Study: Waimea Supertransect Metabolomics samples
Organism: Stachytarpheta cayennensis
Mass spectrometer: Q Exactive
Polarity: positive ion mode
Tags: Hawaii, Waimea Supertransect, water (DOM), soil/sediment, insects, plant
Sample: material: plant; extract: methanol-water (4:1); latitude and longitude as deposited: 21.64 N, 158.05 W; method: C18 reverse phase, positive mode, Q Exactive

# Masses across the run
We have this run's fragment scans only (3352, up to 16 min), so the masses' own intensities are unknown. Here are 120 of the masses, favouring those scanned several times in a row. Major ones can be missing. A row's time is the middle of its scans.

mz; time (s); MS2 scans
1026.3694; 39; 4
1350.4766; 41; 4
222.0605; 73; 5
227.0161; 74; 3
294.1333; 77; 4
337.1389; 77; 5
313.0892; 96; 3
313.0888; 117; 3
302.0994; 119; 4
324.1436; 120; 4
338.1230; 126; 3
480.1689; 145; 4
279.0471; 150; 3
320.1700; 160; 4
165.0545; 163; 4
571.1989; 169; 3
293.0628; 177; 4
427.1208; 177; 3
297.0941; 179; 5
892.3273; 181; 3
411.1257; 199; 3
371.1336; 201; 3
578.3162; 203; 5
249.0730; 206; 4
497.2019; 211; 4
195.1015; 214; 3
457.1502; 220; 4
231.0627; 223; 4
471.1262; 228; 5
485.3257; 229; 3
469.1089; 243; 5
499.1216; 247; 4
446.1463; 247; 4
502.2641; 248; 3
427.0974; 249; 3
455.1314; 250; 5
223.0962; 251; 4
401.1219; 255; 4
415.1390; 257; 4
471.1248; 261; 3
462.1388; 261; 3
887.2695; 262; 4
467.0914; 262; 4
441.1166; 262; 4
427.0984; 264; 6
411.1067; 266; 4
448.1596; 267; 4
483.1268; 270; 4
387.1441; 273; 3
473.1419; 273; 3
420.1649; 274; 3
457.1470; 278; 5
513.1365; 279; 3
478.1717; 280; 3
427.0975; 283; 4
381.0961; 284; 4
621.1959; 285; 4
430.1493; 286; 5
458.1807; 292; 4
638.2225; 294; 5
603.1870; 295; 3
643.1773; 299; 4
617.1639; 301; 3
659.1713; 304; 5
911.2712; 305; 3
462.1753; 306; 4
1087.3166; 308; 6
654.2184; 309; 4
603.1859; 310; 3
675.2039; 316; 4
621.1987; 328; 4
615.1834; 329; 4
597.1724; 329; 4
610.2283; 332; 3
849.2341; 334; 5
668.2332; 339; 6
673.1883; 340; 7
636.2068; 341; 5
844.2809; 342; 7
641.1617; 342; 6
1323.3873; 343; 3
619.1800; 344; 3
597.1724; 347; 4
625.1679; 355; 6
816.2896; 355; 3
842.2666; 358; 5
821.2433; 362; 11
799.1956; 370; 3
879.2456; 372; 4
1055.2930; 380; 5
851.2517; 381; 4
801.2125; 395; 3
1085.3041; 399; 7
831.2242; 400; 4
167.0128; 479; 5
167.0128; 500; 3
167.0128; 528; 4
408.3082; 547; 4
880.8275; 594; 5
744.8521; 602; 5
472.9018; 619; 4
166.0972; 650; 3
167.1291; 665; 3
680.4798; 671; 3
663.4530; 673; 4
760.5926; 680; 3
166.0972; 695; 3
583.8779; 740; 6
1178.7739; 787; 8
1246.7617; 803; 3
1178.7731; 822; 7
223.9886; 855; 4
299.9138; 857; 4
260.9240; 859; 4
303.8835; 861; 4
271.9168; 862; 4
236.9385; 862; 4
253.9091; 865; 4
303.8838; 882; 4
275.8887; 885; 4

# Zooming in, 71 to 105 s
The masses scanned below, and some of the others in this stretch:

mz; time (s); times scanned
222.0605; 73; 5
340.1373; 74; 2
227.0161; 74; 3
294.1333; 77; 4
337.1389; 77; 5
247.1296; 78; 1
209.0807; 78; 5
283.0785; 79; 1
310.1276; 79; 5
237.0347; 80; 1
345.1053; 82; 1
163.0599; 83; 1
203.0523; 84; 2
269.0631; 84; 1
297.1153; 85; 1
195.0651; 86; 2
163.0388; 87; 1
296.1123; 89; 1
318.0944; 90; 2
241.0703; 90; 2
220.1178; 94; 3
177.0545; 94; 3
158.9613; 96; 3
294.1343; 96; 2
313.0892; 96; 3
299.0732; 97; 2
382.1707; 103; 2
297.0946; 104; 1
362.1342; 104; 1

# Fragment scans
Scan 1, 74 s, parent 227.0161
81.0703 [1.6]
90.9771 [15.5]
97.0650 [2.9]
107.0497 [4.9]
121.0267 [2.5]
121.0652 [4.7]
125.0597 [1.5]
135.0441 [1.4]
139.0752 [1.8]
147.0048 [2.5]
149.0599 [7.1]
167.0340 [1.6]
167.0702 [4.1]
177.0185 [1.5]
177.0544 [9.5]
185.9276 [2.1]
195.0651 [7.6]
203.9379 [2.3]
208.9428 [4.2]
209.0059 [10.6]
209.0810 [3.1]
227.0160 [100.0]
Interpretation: Neutral losses: H2O to 209.0059. Best ion formula, uncertain: C7H8NaO7+.

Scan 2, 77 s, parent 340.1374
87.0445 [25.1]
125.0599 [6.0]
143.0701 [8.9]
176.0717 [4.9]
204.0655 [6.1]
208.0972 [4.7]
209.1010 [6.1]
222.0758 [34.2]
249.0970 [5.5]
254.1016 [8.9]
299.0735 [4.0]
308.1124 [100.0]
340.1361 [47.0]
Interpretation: The ion is C16H22NO7+.

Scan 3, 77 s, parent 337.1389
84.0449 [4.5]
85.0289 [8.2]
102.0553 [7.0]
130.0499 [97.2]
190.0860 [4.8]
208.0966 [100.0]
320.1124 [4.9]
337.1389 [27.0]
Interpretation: Best ion formula, uncertain: C16H21N2O6+. Likely class: Carboxylic acids and derivatives.

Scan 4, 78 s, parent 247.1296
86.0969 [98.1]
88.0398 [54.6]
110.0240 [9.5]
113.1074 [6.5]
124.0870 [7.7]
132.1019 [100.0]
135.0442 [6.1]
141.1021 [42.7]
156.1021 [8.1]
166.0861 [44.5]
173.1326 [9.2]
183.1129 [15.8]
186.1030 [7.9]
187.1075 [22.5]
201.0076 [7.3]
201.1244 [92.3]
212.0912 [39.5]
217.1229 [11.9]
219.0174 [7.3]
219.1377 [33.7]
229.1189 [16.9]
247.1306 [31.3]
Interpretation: Diagnostic: 86.0969 leucine/isoleucine immonium. Level 3: C10H18N2O5 | [M+H]+ | aspartylleucine or isomer | CC(C)CC(NC(=O)C(N)CC(=O)O)C(=O)O. Compound class: Organic acids and derivatives > Carboxylic acids and derivatives.

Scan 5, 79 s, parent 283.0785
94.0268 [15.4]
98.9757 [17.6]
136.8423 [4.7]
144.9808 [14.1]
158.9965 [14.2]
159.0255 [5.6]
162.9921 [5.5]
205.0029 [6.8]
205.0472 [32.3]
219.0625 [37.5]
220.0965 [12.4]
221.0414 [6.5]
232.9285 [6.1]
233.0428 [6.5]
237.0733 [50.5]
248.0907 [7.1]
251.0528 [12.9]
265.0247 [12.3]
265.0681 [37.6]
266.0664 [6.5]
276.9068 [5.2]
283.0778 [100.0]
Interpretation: Neutral losses: H2O to 265.0681, CH4O to 251.0528, CH2O2 to 237.0733, CH2O2 + H2O to 219.0625. C11H16NaO7+; most likely C11H16O7 as [M+Na]+. No structure assigned.

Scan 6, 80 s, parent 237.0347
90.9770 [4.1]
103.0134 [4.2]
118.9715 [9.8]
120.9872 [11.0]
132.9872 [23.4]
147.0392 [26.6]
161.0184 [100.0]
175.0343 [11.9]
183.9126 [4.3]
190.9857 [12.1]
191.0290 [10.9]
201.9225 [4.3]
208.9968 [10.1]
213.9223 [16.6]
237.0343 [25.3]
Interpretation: Reads as inorganic or metal-containing ion. A better scan would help confirm this.

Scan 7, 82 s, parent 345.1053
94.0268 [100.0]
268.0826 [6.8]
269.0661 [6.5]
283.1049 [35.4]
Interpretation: The ion is C15H18N2NaO6+. Likely class: Carboxylic acids and derivatives. Another ion of the same compound would help confirm this.

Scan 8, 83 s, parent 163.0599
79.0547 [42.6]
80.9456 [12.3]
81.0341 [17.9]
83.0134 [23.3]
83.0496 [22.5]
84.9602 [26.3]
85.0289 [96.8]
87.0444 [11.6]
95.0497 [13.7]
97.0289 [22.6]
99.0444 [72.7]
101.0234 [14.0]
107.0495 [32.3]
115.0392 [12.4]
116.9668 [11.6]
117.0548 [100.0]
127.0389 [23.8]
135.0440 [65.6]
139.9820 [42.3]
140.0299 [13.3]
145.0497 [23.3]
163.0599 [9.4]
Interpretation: The ion is C6H11O5+.

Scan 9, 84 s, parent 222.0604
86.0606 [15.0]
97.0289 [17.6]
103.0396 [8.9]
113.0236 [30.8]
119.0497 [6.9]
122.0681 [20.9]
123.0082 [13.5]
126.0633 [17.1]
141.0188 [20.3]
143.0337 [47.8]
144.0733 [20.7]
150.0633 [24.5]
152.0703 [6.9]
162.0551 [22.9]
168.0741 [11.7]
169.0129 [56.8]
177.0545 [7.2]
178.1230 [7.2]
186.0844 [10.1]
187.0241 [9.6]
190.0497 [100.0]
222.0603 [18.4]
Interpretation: The ion is C7H12NO7+. A better scan would help confirm this.

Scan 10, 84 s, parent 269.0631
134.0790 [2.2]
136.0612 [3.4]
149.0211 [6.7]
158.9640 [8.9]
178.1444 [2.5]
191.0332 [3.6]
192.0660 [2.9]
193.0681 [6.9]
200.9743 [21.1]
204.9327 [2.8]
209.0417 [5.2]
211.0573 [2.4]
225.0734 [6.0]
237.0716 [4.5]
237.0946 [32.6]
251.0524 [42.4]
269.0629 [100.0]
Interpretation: Neutral losses: H2O to 251.0524, CO2 to 225.0734, C2H4O2 to 209.0417. Assigned ions: 251.0524 C10H12NaO6+, 149.0211 C6H6NaO3+. Best ion formula, uncertain: C10H14NaO7+.

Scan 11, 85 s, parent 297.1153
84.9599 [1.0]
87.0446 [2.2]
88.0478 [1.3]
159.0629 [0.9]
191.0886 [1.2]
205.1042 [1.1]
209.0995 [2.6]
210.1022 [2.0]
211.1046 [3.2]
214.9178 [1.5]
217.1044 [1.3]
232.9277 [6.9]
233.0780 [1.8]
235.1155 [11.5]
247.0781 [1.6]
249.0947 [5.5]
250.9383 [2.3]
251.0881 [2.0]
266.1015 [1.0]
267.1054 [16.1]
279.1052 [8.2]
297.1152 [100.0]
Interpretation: Neutral losses: H2O to 279.1052, CH2O to 267.1054. Fragments with one fitting formula: 87.0446 C4H7O2+. Candidate ion formulas, none certain: C15H21O4S+ 0.76. If right, neutral C15H20O4S, [M+H]+.

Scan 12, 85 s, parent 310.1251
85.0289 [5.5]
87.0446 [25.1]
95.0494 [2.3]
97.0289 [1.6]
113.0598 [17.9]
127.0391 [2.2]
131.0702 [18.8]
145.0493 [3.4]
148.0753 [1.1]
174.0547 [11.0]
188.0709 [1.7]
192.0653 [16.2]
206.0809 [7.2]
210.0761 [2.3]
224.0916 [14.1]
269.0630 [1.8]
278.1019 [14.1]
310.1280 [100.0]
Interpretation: Fragments with one fitting formula: 131.0702 C6H11O3+, 113.0598 C6H9O2+, 95.0494 C6H7O+, 87.0446 C4H7O2+, 85.0289 C4H5O2+. Candidate ion formulas, none certain: C13H21NNaO6+ 0.08.

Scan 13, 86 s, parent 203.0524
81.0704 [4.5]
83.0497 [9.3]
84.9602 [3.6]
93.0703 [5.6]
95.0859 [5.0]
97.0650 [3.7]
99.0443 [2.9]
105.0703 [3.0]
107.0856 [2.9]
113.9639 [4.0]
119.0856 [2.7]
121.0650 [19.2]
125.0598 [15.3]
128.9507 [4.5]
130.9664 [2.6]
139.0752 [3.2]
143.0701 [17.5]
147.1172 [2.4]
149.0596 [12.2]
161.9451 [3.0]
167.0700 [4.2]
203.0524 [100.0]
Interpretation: Fragments with one fitting formula: 105.0703 C8H9+.

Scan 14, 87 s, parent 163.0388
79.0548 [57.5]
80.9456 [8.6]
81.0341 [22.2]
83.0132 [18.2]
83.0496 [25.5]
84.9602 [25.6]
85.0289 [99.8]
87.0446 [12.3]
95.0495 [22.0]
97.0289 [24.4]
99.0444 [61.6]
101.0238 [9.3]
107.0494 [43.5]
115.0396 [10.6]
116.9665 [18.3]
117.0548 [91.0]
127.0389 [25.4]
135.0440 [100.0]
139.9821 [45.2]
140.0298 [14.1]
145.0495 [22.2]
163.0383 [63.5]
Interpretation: Neutral losses: CO to 135.0440. Fragments with one fitting formula: 107.0494 C7H7O+, 99.0444 C5H7O2+, 85.0289 C4H5O2+, 83.0496 C5H7O+, 79.0548 C6H7+.

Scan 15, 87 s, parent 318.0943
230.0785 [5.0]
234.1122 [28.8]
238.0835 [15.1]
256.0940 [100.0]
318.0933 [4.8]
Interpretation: The ion is C14H17NNaO6+. Another ion of the same compound would help confirm this.

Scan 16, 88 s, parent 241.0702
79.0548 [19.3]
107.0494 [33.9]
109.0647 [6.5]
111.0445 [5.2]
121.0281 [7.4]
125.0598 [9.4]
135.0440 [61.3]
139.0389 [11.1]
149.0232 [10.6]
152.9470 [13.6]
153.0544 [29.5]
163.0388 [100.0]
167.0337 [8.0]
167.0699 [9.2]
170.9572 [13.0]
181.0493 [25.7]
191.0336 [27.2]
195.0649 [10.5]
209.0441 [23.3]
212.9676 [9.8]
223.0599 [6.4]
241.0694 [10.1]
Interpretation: C11H13O6+; most likely C11H12O6 as [M+H]+. No structure assigned.

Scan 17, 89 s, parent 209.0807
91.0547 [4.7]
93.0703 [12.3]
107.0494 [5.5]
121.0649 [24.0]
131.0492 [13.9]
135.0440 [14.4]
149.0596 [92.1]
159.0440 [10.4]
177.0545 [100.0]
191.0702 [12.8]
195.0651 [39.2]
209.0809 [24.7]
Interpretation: The ion is C11H13O4+.

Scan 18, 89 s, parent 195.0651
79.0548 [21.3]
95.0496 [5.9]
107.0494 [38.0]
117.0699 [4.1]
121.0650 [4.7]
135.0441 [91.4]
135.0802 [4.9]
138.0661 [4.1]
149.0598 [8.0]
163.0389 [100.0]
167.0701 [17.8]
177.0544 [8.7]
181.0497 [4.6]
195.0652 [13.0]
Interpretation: Assigned ions: 163.0389 C9H7O3+, 135.0441 C8H7O2+, 107.0494 C7H7O+, 79.0548 C6H7+. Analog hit: Vanylglycol | COc1cc(C(O)CO)ccc1O | [M+H-H2O]+ | delta +27.9949 | +CO. (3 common, 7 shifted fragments) Ion formula C10H11O4+. Treat the relationship as a lead only.

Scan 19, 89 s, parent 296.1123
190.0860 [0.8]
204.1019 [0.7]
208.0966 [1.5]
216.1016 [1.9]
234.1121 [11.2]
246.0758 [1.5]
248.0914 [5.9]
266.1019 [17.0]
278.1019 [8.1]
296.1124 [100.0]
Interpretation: C14H18NO6+; most likely C14H17NO6 as [M+H]+. No structure assigned.

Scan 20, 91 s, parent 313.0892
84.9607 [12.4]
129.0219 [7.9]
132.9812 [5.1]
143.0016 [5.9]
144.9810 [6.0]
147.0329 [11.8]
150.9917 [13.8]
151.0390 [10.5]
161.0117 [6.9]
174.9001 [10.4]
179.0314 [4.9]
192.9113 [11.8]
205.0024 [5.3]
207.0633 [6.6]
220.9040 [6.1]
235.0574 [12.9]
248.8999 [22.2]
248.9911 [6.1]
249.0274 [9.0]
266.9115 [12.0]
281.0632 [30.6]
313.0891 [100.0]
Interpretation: Neutral losses: CH4O to 281.0632. Assigned ions: 281.0632 C11H14NaO7+, 235.0574 C10H12NaO5+, 207.0633 C9H12NaO4+, 151.0390 C8H7O3+. C12H18NaO8+; most likely C12H18O8 as [M+Na]+. No structure assigned.

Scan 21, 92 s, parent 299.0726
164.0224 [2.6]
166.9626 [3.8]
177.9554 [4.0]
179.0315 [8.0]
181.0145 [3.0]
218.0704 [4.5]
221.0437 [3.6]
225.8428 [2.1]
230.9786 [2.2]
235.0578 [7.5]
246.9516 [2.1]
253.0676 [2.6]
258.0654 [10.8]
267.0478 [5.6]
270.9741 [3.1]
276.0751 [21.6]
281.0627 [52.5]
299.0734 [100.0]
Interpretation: Neutral losses: H2O to 281.0627, CH4O to 267.0478, CH2O2 + H2O to 235.0578. Best ion formula, uncertain: C11H16NaO8+. A better scan would help confirm this.

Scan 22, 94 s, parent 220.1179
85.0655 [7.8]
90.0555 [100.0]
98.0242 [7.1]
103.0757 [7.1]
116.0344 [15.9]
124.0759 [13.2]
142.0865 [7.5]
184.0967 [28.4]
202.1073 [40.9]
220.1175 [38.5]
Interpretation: Peaks explained: 202.1073 C9H16NO4+, 90.0555 C3H8NO2+. pantothenic acid, C9H17NO5, [M+H]+, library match (level 2). SMILES CC(C)(CO)C(O)C(=O)NCCC(=O)O

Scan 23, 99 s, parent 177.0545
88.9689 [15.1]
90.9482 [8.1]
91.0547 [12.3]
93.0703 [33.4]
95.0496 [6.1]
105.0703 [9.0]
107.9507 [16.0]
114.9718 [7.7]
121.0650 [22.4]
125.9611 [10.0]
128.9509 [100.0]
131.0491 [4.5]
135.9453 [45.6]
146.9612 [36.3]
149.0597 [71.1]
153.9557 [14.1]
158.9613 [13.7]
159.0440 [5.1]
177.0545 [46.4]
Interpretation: Neutral losses: CO to 149.0597, C3H2O3 to 91.0547. Best ion formula, uncertain: C10H9O3+. Some main peaks are unassigned, so the spectrum may be mixed.

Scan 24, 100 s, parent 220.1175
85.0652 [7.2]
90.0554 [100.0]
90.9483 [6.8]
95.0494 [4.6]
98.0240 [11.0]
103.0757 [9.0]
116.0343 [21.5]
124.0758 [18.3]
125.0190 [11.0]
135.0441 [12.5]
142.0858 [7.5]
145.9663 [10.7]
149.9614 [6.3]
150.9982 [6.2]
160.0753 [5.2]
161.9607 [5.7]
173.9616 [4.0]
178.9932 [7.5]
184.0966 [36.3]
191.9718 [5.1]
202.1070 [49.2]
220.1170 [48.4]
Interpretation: Neutral losses: H2O to 202.1070, 2 H2O to 184.0966. Fragments: 202.1070 C9H16NO4+, 184.0966 C9H14NO3+, 90.0554 C3H8NO2+. Likely pantothenic acid, CC(C)(CO)C(O)C(=O)NCCC(=O)O (C9H17NO5, [M+H]+). Likely class: Organooxygen compounds.
Possible structures for C9H17NO5 [M+H]+ (probability): pantothenic acid, CC(C)(CO)C(O)C(=O)NCCC(=O)O 90%; other 10%

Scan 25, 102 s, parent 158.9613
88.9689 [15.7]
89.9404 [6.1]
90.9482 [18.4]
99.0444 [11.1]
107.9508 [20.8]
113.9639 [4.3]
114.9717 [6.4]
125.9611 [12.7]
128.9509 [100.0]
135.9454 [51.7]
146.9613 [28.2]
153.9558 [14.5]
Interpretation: Reads as inorganic or metal-containing ion.

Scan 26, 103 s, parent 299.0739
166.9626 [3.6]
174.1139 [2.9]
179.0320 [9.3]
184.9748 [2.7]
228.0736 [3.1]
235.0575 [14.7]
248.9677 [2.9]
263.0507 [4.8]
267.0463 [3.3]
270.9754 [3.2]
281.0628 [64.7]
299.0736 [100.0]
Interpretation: Neutral losses: CH2O2 + H2O to 235.0575. Fragments: 281.0628 C11H14NaO7+, 235.0575 C10H12NaO5+, 179.0320 C7H8NaO4+. Best ion formula, uncertain: C11H16NaO8+.

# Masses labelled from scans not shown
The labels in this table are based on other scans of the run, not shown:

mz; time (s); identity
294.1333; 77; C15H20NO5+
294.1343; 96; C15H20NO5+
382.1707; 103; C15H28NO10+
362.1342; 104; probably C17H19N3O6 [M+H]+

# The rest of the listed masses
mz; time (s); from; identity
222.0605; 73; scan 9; probably C7H12NO7+
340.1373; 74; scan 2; C16H22NO7+
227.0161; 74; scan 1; tentatively C7H8NaO7+
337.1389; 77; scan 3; tentatively C16H21N2O6+
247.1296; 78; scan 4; tentatively aspartylleucine or an isomer, C10H18N2O5 [M+H]+
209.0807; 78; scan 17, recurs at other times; C11H13O4+ (perhaps background, or a peak's tail)
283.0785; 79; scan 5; probably C11H16O7 [M+Na]+
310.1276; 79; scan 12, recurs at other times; unlabelled (perhaps background, or a peak's tail)
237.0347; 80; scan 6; probably an inorganic or metal-containing ion
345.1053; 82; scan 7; probably C15H18N2NaO6+
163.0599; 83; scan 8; C6H11O5+
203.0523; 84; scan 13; unlabelled
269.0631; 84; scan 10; tentatively C10H14NaO7+
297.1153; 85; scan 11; unlabelled
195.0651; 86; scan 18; C10H11O4+
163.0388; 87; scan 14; unlabelled
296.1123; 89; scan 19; probably C14H17NO6 [M+H]+
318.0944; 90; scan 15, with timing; probably [M+Na]+ of the molecule that gives 296.1123 (C14H17NO6)
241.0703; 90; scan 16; probably C11H12O6 [M+H]+
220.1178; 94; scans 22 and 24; putatively pantothenic acid, C9H17NO5 [M+H]+
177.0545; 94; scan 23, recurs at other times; tentatively C10H9O3+ (the spectrum may be mixed) (perhaps background, or a peak's tail)
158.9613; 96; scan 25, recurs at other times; probably an inorganic or metal-containing ion (perhaps background, or a peak's tail)
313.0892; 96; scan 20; probably C12H18O8 [M+Na]+
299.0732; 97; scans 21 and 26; tentatively C11H16NaO8+
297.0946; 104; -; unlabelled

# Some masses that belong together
- At 89 s, 2 masses probably come from one molecule, C14H17NO6: 296.1123 [M+H]+ and 318.0944 [M+Na]+.